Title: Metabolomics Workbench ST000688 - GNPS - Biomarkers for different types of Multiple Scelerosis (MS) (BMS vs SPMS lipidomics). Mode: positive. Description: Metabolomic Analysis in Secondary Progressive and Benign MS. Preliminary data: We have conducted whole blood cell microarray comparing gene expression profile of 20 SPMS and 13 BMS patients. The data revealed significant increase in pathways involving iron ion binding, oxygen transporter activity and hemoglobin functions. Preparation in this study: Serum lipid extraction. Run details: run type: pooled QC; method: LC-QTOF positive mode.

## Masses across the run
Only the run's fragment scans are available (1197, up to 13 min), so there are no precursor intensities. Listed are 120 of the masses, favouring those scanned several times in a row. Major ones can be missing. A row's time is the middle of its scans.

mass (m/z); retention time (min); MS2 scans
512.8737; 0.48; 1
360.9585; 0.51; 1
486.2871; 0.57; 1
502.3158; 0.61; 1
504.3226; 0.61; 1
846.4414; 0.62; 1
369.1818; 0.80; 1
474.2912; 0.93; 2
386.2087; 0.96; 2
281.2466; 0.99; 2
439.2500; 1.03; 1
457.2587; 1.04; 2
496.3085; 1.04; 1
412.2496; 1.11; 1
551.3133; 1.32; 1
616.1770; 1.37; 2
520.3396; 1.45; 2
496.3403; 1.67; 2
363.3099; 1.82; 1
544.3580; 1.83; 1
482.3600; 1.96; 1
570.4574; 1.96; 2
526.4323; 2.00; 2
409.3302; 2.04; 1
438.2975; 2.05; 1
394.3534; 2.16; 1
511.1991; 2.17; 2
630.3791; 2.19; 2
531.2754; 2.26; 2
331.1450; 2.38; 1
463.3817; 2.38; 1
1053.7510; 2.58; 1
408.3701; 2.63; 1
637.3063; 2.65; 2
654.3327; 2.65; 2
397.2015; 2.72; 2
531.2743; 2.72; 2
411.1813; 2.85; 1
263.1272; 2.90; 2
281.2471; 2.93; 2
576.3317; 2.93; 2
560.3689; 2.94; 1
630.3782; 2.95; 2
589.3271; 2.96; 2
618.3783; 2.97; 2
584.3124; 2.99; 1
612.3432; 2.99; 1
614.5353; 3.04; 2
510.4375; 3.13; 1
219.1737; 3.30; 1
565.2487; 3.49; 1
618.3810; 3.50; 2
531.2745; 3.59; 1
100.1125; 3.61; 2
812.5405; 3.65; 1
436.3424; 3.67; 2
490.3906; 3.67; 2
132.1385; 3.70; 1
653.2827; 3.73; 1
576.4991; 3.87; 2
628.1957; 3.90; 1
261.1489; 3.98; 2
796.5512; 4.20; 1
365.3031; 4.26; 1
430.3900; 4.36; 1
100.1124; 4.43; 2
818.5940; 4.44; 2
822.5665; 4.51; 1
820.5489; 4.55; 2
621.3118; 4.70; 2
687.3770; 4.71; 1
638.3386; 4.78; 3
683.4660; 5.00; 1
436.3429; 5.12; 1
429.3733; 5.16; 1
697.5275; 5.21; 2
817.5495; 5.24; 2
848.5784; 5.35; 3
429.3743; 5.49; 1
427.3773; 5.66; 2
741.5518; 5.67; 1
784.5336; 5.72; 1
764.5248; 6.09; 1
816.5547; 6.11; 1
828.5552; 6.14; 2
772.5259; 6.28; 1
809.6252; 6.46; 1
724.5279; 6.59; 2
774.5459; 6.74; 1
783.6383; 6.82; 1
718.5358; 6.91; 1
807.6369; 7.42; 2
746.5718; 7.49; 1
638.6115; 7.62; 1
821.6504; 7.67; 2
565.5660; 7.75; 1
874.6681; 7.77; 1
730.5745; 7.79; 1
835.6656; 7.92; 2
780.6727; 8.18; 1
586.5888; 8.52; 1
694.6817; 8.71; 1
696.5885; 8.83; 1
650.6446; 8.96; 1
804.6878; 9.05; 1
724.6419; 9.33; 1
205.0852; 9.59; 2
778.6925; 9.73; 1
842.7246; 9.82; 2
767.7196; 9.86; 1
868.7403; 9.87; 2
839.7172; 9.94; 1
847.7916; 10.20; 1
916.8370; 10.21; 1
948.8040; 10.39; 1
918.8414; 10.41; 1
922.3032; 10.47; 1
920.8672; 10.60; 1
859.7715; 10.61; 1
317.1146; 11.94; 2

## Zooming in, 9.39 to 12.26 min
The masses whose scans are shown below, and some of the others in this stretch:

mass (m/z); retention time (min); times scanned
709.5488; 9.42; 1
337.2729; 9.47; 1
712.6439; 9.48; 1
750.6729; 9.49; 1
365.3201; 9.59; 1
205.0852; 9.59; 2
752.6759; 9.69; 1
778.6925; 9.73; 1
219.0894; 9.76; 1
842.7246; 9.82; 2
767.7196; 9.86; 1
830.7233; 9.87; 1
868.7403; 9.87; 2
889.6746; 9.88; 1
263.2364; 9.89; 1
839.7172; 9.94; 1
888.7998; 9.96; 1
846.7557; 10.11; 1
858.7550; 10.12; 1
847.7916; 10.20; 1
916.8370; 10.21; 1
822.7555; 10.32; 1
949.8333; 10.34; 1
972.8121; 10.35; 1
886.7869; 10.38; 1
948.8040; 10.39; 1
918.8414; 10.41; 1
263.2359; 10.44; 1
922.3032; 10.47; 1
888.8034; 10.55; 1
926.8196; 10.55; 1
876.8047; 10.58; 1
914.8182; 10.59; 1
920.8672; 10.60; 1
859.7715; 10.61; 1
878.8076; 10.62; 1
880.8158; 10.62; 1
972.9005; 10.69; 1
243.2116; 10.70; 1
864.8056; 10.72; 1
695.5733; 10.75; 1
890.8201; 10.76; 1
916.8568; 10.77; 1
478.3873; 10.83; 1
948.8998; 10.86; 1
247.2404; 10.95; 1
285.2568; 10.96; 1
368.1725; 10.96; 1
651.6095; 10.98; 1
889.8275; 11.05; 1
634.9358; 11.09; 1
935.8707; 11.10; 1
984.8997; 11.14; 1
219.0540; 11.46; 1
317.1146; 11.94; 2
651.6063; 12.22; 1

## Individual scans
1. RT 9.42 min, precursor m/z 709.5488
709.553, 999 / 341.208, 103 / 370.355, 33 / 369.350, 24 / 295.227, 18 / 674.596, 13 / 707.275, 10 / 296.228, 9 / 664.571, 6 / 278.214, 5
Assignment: Ion formula probably C47H74NaO3+. A better scan would help confirm this. Confidence 0.63.
Peak formulas, by exact mass: 295.227 = C18H31O3+; 341.208 = C20H30NaO3+; 709.553 = C47H74NaO3+ precursor

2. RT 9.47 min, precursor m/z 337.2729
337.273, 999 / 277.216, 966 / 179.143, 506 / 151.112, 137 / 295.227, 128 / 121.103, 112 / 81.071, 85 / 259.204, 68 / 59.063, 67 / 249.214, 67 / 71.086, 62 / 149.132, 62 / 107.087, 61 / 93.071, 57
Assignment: Probably FA 21:3;O, C21H36O3, as [M+H]+. Confidence 0.78.
Peak formulas, by exact mass: 71.086 = C5H11+; 93.071 = C7H9+; 149.132 = C11H17+; 151.112 = C10H15O+; 179.143 = C12H19O+; 259.204 = C18H27O+; 277.216 = C18H29O2+ (loss of C3H8O); 295.227 = C18H31O3+ (loss of C3H6); 337.273 = C21H37O3+ precursor

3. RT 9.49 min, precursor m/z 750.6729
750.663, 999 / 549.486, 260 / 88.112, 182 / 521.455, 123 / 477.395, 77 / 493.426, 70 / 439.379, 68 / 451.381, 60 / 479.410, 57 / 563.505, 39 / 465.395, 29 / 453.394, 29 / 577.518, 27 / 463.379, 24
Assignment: Small ions: 88.112 C5H14N+. Ranked ion formulas (unconfirmed): C45H88N3O5+, score 0.08.

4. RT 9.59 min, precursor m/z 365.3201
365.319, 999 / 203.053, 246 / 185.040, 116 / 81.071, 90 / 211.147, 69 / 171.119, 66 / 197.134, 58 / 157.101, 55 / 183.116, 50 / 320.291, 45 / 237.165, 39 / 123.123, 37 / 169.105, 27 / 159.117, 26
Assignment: Small ions: 159.117 C12H15+, 157.101 C12H13+.

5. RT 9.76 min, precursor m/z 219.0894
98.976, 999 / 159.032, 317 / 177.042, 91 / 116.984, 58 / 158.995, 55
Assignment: Reads as metal adduct ion. Confidence 0.71.

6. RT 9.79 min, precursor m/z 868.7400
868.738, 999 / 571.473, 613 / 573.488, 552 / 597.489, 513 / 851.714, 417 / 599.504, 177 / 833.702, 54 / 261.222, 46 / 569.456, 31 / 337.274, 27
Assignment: Lipid: TG 52:6 (C55H94O6, [M+NH4]+).
Peak formulas, by exact mass: 261.222 = C18H29O+; 337.274 = C21H37O3+; 569.456 = C37H61O4+; 571.473 = C37H63O4+; 573.488 = C37H65O4+; 597.489 = C39H65O4+; 599.504 = C39H67O4+; 833.702 = C55H93O5+ (loss of H2O + NH3); 851.714 = C55H95O6+ (loss of NH3); 868.738 = C55H98NO6+ precursor

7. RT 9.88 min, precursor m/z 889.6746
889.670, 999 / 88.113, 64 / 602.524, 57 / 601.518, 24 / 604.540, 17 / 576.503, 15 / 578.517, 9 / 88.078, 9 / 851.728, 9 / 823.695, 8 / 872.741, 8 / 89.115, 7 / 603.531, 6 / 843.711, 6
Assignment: Appears at about the same time as scan 6, and the two masses fit one molecule, C55H94O6, as [M+NH4]+ there and [M+K]+ here. So this ion is probably C55H94KO6+.
Peak formulas, by exact mass: 576.503 = C39H69K+•; 578.517 = C39H71K+•; 601.518 = C39H69O4+; 602.524 = C39H70O4+•; 603.531 = C39H71O4+; 604.540 = C39H72O4+•; 889.670 = C55H94KO6+ precursor

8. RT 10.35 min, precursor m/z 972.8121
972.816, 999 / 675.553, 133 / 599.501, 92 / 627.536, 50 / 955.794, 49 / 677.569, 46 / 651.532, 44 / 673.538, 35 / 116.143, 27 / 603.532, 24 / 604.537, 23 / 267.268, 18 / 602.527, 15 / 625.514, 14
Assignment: Small ions: 116.143 C7H18N+.

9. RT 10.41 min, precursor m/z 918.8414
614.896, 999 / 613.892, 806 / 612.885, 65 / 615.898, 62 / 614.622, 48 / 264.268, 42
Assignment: Ion formula probably C58H110NO6+. The selected precursor is its M+2 isotope peak.

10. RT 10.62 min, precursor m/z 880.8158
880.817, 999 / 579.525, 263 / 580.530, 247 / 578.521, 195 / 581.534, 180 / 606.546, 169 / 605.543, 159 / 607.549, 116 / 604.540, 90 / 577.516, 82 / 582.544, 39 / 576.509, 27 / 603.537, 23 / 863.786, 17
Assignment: Ion formula probably C55H108NO6+. The selected precursor is its M+2 isotope peak. Confidence 0.56.

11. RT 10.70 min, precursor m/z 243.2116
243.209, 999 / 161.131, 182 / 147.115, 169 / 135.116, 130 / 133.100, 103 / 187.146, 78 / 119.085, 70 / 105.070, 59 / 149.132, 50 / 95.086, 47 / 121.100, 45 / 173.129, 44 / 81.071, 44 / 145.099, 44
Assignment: Composition C18H27+; not identified further. A better scan would help confirm this.

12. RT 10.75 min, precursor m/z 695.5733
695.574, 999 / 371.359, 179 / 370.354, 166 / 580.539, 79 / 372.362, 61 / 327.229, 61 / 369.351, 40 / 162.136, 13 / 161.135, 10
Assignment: Ion formula probably C47H76NaO2+.

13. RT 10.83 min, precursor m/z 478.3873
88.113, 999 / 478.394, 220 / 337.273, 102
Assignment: Ion formula probably C29H52NO4+. Confidence 0.59.
Peak formulas, by exact mass: 88.113 = C5H14N+; 337.273 = C21H37O3+; 478.394 = C29H52NO4+ precursor

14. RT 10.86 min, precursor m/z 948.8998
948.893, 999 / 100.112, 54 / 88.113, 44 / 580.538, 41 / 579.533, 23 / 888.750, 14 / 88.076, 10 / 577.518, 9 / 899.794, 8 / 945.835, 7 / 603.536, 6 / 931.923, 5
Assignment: Ion formula probably C60H118NO6+. Confidence 0.90. Likely class: Glycerolipids. A better scan would help confirm this.
Peak formulas, by exact mass: 577.518 = C37H69O4+; 579.533 = C37H71O4+; 948.893 = C60H118NO6+ precursor

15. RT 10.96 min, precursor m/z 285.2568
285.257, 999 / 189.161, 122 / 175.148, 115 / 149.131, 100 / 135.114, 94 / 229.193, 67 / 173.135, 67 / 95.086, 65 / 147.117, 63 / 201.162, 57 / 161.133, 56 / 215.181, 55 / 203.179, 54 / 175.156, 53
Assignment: Composition C21H33+; not identified further.

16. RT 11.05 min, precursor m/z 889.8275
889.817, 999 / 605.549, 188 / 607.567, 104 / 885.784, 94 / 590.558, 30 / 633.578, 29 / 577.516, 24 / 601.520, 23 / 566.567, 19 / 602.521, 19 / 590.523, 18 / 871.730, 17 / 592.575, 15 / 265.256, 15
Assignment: Ion C57H109O6+, likely [M+H]+ of C57H108O6; structure open. Confidence 0.90. Likely class: Glycerolipids.
Peak formulas, by exact mass: 577.516 = C37H69O4+; 605.549 = C39H73O4+; 607.567 = C39H75O4+; 633.578 = C41H77O4+; 889.817 = C57H109O6+ precursor

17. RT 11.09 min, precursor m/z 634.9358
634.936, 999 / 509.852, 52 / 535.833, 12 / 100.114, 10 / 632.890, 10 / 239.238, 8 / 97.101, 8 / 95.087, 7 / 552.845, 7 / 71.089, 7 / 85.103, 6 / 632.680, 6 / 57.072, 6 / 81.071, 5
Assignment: Reads as inorganic or metal-containing ion. Confidence 0.80.

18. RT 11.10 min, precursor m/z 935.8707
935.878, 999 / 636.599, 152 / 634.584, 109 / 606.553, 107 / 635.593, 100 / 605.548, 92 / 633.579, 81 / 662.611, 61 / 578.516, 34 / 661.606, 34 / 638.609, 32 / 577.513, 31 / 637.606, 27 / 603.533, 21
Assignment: Ion formula probably C58H115N2O6+. This ion alone may not settle the call. Confidence 0.64.
Peak formulas, by exact mass: 577.513 = C32H69N2O6+; 578.516 = C36H68NO4+; 603.533 = C34H71N2O6+; 635.593 = C41H79O4+; 638.609 = C40H80NO4+; 661.606 = C38H81N2O6+; 662.611 = C42H80NO4+; 935.878 = C58H115N2O6+ precursor

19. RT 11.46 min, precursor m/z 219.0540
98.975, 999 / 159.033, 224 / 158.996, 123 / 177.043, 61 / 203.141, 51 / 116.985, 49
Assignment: Reads as metal adduct ion. Confidence 0.60.

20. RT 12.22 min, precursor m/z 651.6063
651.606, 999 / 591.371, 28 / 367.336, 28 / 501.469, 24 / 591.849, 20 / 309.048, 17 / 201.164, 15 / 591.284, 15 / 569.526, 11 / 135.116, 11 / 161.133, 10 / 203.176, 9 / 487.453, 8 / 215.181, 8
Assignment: Ion formula probably C45H79O2+. Confidence 0.82. Likely class: Steroids and steroid derivatives.
Peak formulas, by exact mass: 135.116 = C10H15+; 161.133 = C12H17+; 201.164 = C15H21+; 215.181 = C16H23+; 367.336 = C27H43+; 487.453 = C33H59O2+; 501.469 = C34H61O2+; 569.526 = C39H69O2+ (loss of C6H10); 651.606 = C45H79O2+ precursor

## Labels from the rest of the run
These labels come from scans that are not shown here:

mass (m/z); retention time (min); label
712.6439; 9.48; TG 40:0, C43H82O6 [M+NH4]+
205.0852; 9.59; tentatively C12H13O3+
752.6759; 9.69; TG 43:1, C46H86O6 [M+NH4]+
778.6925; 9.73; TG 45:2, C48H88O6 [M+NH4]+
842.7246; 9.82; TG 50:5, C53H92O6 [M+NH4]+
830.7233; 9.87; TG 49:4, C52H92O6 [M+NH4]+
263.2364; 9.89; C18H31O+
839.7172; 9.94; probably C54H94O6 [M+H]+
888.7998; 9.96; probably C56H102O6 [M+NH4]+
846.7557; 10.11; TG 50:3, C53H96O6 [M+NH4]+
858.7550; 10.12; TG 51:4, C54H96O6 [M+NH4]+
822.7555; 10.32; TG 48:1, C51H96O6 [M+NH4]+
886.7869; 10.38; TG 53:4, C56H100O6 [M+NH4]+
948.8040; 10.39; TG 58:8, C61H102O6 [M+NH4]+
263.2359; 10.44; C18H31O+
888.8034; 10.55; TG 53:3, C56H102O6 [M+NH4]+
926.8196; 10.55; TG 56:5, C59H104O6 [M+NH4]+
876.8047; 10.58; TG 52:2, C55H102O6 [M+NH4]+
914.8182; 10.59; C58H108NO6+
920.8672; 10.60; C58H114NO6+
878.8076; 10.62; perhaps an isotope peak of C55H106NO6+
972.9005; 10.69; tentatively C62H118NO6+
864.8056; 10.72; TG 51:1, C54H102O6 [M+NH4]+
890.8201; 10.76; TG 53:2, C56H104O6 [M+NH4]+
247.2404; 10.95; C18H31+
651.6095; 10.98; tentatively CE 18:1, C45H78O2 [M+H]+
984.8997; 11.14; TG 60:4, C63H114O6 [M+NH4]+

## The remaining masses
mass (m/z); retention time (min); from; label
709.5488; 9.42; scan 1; tentatively C47H74NaO3+
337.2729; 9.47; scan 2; likely FA 21:3;O, C21H36O3 [M+H]+
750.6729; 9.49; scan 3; no label
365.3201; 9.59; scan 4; no label
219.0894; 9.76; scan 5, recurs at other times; probably a metal adduct ion (perhaps background, or a peak's tail)
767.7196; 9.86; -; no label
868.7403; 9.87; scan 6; TG 52:6, C55H94O6 [M+NH4]+
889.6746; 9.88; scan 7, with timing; probably [M+K]+ of the molecule that gives 868.7403 (TG 52:6)
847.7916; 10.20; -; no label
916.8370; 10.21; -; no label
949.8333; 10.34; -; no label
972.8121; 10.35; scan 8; no label
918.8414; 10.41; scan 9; perhaps an isotope peak of C58H110NO6+
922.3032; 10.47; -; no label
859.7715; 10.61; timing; probably [M+H]+ of the molecule that gives 876.8047 (TG 52:2)
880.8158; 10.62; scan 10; perhaps an isotope peak of C55H108NO6+
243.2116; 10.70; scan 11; probably C18H27+
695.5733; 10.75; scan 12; tentatively C47H76NaO2+
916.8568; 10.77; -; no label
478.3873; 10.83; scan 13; tentatively C29H52NO4+
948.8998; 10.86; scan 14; tentatively C60H118NO6+
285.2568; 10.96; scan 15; probably C21H33+
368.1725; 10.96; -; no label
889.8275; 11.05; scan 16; probably C57H108O6 [M+H]+
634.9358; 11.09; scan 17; probably an inorganic or metal-containing ion
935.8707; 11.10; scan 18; tentatively C58H115N2O6+
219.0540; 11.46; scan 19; probably a metal adduct ion
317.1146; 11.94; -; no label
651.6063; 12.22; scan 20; tentatively C45H79O2+

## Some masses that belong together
- At 9.87 min, 2 masses probably come from one molecule, TG 52:6 (C55H94O6): 868.7403 [M+NH4]+ and 889.6746 [M+K]+.
- At 10.58 min, 2 masses probably come from one molecule, TG 52:2 (C55H102O6): 876.8047 [M+NH4]+ and 859.7715 [M+H]+.